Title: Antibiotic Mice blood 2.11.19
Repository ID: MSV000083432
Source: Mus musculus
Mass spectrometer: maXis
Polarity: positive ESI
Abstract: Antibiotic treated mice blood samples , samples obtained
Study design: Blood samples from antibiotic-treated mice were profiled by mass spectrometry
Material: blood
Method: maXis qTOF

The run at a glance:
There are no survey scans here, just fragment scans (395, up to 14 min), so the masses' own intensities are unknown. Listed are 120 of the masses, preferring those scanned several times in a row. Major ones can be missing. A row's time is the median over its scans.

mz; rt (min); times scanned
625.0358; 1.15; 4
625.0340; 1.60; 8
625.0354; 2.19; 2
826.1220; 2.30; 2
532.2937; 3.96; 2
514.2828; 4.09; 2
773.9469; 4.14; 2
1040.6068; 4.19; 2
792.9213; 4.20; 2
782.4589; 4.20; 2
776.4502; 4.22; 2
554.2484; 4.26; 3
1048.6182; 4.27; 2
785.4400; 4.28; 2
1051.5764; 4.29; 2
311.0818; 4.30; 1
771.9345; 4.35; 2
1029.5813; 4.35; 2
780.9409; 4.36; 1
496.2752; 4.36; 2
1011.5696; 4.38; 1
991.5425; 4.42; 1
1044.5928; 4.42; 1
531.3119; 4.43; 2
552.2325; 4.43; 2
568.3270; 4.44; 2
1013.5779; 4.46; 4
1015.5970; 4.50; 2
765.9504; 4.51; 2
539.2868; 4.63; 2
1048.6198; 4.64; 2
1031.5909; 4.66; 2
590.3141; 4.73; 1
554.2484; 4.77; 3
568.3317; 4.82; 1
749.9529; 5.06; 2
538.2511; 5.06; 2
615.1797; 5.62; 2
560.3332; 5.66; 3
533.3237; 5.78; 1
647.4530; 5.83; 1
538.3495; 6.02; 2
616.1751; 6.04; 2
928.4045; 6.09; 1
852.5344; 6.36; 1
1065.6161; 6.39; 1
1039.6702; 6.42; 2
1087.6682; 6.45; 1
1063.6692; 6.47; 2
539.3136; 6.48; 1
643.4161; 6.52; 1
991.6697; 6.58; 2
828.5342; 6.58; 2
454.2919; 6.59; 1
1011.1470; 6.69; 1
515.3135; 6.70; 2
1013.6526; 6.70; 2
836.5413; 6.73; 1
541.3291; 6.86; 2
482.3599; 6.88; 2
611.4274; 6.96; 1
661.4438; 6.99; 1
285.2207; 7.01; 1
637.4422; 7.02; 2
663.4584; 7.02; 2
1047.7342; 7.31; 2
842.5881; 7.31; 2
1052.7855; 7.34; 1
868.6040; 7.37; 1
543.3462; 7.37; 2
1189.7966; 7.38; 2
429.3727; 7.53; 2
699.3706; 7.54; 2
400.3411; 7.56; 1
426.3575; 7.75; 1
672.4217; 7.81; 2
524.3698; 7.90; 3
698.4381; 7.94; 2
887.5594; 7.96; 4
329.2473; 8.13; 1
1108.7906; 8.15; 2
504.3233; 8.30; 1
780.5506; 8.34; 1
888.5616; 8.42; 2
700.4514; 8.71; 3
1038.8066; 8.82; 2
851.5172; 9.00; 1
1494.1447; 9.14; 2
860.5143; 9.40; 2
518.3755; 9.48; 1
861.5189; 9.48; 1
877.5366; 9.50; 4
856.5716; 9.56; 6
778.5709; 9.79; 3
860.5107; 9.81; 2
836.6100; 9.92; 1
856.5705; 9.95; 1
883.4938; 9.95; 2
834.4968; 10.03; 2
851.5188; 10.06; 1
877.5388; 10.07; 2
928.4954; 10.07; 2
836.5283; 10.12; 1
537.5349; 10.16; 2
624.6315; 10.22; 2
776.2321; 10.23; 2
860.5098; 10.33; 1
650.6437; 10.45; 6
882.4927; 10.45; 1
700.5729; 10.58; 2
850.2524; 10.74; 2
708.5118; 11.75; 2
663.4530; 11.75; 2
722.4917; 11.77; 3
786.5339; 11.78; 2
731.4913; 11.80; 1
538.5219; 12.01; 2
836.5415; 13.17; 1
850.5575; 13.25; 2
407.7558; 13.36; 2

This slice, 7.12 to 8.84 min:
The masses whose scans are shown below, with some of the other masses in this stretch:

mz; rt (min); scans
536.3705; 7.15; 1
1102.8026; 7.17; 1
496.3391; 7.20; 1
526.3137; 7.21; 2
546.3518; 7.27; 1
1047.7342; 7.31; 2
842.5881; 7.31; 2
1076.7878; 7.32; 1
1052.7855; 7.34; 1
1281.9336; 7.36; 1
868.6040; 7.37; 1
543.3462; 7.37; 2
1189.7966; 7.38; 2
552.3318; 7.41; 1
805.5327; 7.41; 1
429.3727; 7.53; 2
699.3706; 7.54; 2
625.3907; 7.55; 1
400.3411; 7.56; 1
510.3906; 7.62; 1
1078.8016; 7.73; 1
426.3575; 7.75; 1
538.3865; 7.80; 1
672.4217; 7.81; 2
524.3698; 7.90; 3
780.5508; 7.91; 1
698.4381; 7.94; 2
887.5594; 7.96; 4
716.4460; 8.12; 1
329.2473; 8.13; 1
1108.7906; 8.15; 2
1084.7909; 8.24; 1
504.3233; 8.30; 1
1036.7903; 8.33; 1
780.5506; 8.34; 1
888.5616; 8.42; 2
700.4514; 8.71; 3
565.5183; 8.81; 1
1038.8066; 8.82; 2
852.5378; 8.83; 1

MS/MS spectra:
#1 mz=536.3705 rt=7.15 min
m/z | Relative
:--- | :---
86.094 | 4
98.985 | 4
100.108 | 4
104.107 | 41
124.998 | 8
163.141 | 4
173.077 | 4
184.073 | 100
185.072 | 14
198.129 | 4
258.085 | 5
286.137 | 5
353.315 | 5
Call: lysophosphatidylcholine; LPC 19:1; C27H54NO7P; [M+H]+.
Fragment ions: 124.998 C2H6O4P+; 104.107 C5H14NO+

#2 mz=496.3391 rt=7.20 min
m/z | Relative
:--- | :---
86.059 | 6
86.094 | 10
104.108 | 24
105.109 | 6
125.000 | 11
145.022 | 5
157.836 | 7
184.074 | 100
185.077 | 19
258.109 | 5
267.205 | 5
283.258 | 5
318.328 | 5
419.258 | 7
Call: [M+H]+ of LPC 16:0, C24H50NO7P (rule-based lipid annotation).
Fragment ions: 258.109 C8H21NO6P+; 125.000 C2H6O4P+; 104.108 C5H14NO+; 86.059 C4H8NO+

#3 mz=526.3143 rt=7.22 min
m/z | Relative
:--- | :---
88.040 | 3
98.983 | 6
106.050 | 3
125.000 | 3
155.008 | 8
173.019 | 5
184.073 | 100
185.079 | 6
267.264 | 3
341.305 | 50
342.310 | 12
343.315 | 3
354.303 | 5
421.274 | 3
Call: Tentatively the lipid LPS 18:0 (C24H48NO9P, [M+H]+). (p = 0.57).
Fragment ions: 341.305 C21H41O3+; 185.079 C9H13O4+; 173.019 C3H10O6P+; 98.983 H4O4P+

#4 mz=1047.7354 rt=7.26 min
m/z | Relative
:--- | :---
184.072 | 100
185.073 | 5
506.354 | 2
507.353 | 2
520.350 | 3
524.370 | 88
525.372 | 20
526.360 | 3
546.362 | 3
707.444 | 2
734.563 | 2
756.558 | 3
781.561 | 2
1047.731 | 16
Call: Best ion formula, uncertain: C52H109N2O14P2+.

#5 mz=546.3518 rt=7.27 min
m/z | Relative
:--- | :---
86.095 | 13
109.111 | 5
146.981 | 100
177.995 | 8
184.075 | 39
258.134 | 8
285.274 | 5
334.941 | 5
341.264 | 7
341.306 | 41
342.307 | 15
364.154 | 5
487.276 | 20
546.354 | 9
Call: Likely the lipid LPC 18:0 (C26H54NO7P, [M+Na]+). (p = 0.75).
Fragment ions: 546.354 C26H54NNaO7P+ precursor; 487.276 C23H45NaO7P+ (loss of C3H9N); 341.306 C21H41O3+; 341.264 C18H38NaO4+; 146.981 C2H5NaO4P+

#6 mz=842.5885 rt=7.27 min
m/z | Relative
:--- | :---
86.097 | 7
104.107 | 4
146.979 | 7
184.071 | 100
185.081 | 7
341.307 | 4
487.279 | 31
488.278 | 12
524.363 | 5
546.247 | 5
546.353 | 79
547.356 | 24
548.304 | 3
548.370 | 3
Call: Best ion formula, uncertain: C46H85NO10P+.

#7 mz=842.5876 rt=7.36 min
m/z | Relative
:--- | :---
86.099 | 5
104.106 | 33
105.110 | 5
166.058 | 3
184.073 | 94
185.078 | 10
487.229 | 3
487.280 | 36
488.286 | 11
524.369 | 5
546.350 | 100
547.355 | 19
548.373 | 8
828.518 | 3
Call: Likely formula C46H84NO10P ([M+H]+, ion C46H85NO10P+). This scan alone may not settle the call. (p = 0.74).
Fragment ions: 548.373 C28H55NO7P+; 524.369 C26H55NO7P+; 487.280 C25H44O7P+; 104.106 C5H14NO+

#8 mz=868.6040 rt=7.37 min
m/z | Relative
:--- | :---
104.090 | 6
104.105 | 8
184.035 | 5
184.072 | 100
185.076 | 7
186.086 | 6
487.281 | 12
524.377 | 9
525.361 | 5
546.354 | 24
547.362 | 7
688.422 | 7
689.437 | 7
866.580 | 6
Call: Best ion formula, uncertain: C48H87NO10P+. (p = 0.85). Class: Glycerophospholipids.
Fragment ions: 689.437 C36H66O10P+; 546.354 C28H53NO7P+; 487.281 C25H44O7P+

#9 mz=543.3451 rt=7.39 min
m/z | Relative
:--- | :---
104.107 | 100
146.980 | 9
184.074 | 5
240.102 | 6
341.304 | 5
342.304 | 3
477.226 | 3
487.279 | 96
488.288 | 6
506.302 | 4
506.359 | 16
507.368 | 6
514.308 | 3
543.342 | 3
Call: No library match. No formula scored well. Precursor loses C4H8 to 487.279. By mass alone: 104.107 C5H14NO+. Possible markers: 104.107 (choline).

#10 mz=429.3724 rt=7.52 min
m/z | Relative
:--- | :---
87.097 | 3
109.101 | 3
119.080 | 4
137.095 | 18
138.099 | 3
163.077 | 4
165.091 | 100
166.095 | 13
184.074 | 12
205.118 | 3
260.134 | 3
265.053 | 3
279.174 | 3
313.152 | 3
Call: Best ion formula, uncertain: C29H49O2+. This scan alone may not settle the call. (p = 0.88).
Fragment ions: 165.091 C10H13O2+; 137.095 C9H13O+

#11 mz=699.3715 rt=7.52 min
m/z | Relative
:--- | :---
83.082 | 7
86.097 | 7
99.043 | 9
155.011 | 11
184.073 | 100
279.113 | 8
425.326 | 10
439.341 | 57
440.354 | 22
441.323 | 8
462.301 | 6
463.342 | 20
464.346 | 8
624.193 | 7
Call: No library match. Tentative formulas, best first: C38H50F3N4O5+ 0.40. By mass alone: 86.097 C5H12N+.

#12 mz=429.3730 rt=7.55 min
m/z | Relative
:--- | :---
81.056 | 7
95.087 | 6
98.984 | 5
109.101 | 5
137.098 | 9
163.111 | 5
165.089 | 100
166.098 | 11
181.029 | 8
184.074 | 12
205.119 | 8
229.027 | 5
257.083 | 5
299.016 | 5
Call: Best ion formula, uncertain: C29H49O2+. This scan alone may not settle the call. (p = 0.88).
Fragment ions: 166.098 C10H14O2+•; 165.089 C10H13O2+; 163.111 C11H15O+; 109.101 C8H13+

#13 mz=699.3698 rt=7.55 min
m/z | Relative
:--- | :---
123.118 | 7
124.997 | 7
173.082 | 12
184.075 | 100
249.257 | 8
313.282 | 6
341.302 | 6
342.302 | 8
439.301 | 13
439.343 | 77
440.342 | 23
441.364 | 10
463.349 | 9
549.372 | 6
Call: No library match. Tentative formulas, best first: C41H49F2N4O4+ 0.36; C38H50F3N4O5+ 0.35.

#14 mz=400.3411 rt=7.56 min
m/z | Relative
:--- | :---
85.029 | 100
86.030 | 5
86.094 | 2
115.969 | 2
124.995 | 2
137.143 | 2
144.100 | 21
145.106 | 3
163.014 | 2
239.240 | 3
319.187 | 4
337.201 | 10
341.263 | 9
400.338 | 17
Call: The ion is C23H46NO4+. (p = 0.94). Class: Fatty Acyls. This scan alone may not settle the call.
Fragment ions: 400.338 C23H46NO4+ precursor; 144.100 C7H14NO2+; 85.029 C4H5O2+

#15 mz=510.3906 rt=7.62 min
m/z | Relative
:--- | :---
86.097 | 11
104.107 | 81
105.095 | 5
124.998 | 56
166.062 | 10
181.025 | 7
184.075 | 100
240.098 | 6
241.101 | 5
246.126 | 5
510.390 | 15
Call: [M+H]+ of LPC O-18:0, C26H56NO6P; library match, given at the level the spectrum supports. (ether lysophosphatidylcholine).
Fragment ions: 510.390 C26H57NO6P+ precursor; 166.062 C5H13NO3P+; 104.107 C5H14NO+

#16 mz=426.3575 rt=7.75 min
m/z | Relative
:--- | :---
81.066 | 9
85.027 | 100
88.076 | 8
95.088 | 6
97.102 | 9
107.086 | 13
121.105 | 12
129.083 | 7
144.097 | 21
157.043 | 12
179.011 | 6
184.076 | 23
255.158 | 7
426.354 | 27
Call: The ion is C25H48NO4+. (p = 0.99). Class: Fatty Acyls.
Fragment ions: 426.354 C25H48NO4+ precursor; 255.158 C14H23O4+; 107.086 C8H11+; 88.076 C4H10NO+; 85.027 C4H5O2+

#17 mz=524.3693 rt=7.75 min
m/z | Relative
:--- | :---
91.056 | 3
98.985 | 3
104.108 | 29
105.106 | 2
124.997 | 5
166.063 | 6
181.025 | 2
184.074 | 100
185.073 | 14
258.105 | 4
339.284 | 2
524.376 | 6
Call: lysophosphatidylcholine; LPC 18:0; C26H54NO7P; [M+H]+.
Fragment ions: 166.063 C5H13NO3P+

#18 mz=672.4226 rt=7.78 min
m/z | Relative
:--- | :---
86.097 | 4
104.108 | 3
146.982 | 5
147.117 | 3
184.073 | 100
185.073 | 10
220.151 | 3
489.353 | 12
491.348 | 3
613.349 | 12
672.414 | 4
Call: Best ion formula, uncertain: C33H64NNaO9P+. (p = 0.63).
Fragment ions: 672.414 C33H64NNaO9P+ precursor; 613.349 C30H55NaO9P+ (loss of C3H9N); 146.982 C2H5NaO4P+

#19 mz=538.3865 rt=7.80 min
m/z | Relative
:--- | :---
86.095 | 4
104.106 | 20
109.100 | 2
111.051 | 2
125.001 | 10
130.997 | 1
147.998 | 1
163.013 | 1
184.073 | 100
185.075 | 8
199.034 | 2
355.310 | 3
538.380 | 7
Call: Lipid: LPC 19:0 (C27H56NO7P, [M+H]+).
Fragment ions: 538.380 C27H57NO7P+ precursor; 104.106 C5H14NO+

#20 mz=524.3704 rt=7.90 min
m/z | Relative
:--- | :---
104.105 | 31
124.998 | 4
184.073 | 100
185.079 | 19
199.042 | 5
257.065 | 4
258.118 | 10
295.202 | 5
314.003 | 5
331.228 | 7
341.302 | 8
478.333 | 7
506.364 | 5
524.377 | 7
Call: [M+H]+ of LPC 18:0, C26H54NO7P (rule-based lipid annotation).
Fragment ions: 341.302 C21H41O3+; 295.202 C14H32O4P+; 124.998 C2H6O4P+

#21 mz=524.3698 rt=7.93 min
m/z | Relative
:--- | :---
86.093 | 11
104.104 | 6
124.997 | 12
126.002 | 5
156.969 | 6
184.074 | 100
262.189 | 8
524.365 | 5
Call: The ion is C26H55NO7P+. (p = 1.00) Class: Glycerophospholipids.

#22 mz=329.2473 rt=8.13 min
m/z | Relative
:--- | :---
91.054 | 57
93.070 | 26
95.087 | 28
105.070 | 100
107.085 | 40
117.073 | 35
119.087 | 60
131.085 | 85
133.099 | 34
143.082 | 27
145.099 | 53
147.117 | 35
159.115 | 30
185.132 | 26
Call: The ion is C22H33O2+. (p = 1.00).
Fragment ions: 185.132 C14H17+; 159.115 C12H15+; 131.085 C10H11+; 107.085 C8H11+; 105.070 C8H9+; 93.070 C7H9+; 91.054 C7H7+

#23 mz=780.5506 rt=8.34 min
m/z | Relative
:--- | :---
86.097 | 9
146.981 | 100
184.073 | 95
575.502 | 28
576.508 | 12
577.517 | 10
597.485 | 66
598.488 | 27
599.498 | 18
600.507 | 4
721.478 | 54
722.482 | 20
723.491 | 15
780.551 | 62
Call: Best ion formula, uncertain: C42H80NNaO8P+. (p = 0.62). Class: Glycerophospholipids.
Fragment ions: 780.551 C42H80NNaO8P+ precursor; 723.491 C39H73NaO8P+ (loss of C3H7N); 721.478 C39H71NaO8P+ (loss of C3H9N); 146.981 C2H5NaO4P+; 86.097 C5H12N+

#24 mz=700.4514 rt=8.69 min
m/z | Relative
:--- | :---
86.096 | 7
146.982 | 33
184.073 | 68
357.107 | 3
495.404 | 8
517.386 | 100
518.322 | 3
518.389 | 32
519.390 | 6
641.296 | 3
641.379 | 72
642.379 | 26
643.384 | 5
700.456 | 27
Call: Likely formula C35H68NO9P ([M+Na]+, ion C35H68NNaO9P+). (p = 0.98). Class: Glycerophospholipids.
Fragment ions: 700.456 C35H68NNaO9P+ precursor; 641.379 C32H59NaO9P+ (loss of C3H9N); 146.982 C2H5NaO4P+; 86.096 C5H12N+

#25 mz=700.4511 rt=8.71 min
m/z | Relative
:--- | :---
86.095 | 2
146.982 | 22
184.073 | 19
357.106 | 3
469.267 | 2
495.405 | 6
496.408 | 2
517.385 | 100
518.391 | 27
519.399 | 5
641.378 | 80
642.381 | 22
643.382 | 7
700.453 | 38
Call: Likely formula C35H68NO9P ([M+Na]+, ion C35H68NNaO9P+). (p = 0.97). Class: Glycerophospholipids.
Fragment ions: 700.453 C35H68NNaO9P+ precursor; 641.378 C32H59NaO9P+ (loss of C3H9N); 519.399 C30H56NaO5+; 146.982 C2H5NaO4P+

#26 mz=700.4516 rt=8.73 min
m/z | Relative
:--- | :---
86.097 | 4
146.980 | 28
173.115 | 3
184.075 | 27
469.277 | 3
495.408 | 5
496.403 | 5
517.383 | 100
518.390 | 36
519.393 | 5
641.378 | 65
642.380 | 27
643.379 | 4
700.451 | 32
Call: Likely formula C35H68NO9P ([M+Na]+, ion C35H68NNaO9P+). (p = 0.97). Class: Glycerophospholipids.
Fragment ions: 700.451 C35H68NNaO9P+ precursor; 641.378 C32H59NaO9P+ (loss of C3H9N); 146.980 C2H5NaO4P+; 86.097 C5H12N+

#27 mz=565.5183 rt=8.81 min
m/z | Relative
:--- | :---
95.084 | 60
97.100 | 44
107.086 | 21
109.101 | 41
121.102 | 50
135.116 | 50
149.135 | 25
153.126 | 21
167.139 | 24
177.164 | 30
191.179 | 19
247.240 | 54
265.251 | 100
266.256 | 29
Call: The ion is C36H69O4+. (p = 1.00). Class: Fatty Acyls.
Fragment ions: 265.251 C18H33O+; 247.240 C18H31+; 191.179 C14H23+; 177.164 C13H21+; 153.126 C10H17O+; 135.116 C10H15+; 121.102 C9H13+; 109.101 C8H13+; 107.086 C8H11+; 97.100 C7H13+; 95.084 C7H11+

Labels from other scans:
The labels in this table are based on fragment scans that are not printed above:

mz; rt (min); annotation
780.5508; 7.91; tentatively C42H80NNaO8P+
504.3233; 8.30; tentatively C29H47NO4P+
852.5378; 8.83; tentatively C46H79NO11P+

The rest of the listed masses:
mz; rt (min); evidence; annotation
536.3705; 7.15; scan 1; LPC 19:1, C27H54NO7P [M+H]+
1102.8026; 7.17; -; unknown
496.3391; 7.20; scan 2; LPC 16:0, C24H50NO7P [M+H]+
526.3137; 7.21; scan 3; tentatively LPS 18:0, C24H48NO9P [M+H]+
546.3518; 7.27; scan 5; likely LPC 18:0, C26H54NO7P [M+Na]+
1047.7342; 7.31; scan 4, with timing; probably [2M+H]+ of the molecule that gives 546.3518 (likely LPC 18:0)
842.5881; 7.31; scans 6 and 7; probably C46H84NO10P [M+H]+
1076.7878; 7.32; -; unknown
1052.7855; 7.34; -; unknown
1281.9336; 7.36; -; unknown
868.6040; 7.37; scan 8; tentatively C48H87NO10P+
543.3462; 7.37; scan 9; unknown
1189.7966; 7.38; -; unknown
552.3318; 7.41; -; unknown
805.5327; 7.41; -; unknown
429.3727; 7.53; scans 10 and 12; tentatively C29H49O2+
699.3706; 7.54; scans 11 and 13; unknown
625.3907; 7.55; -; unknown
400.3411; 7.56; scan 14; probably C23H46NO4+
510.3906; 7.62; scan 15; putatively LPC O-18:0, C26H56NO6P [M+H]+
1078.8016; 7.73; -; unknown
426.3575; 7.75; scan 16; C25H48NO4+
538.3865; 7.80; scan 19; LPC 19:0, C27H56NO7P [M+H]+
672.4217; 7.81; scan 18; tentatively C33H64NNaO9P+
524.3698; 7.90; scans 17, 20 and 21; LPC 18:0, C26H54NO7P [M+H]+
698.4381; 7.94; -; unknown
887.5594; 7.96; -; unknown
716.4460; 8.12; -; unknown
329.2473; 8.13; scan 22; C22H33O2+
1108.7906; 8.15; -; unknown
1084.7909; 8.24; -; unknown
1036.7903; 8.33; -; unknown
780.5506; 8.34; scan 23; tentatively C42H80NNaO8P+
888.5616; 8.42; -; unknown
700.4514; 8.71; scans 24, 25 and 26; probably C35H68NO9P [M+Na]+
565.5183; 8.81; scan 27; C36H69O4+
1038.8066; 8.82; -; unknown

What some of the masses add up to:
- At 7.27 min, 2 masses probably come from one molecule, likely LPC 18:0 (C26H54NO7P): 546.3518 [M+Na]+ and 1047.7342 [2M+H]+.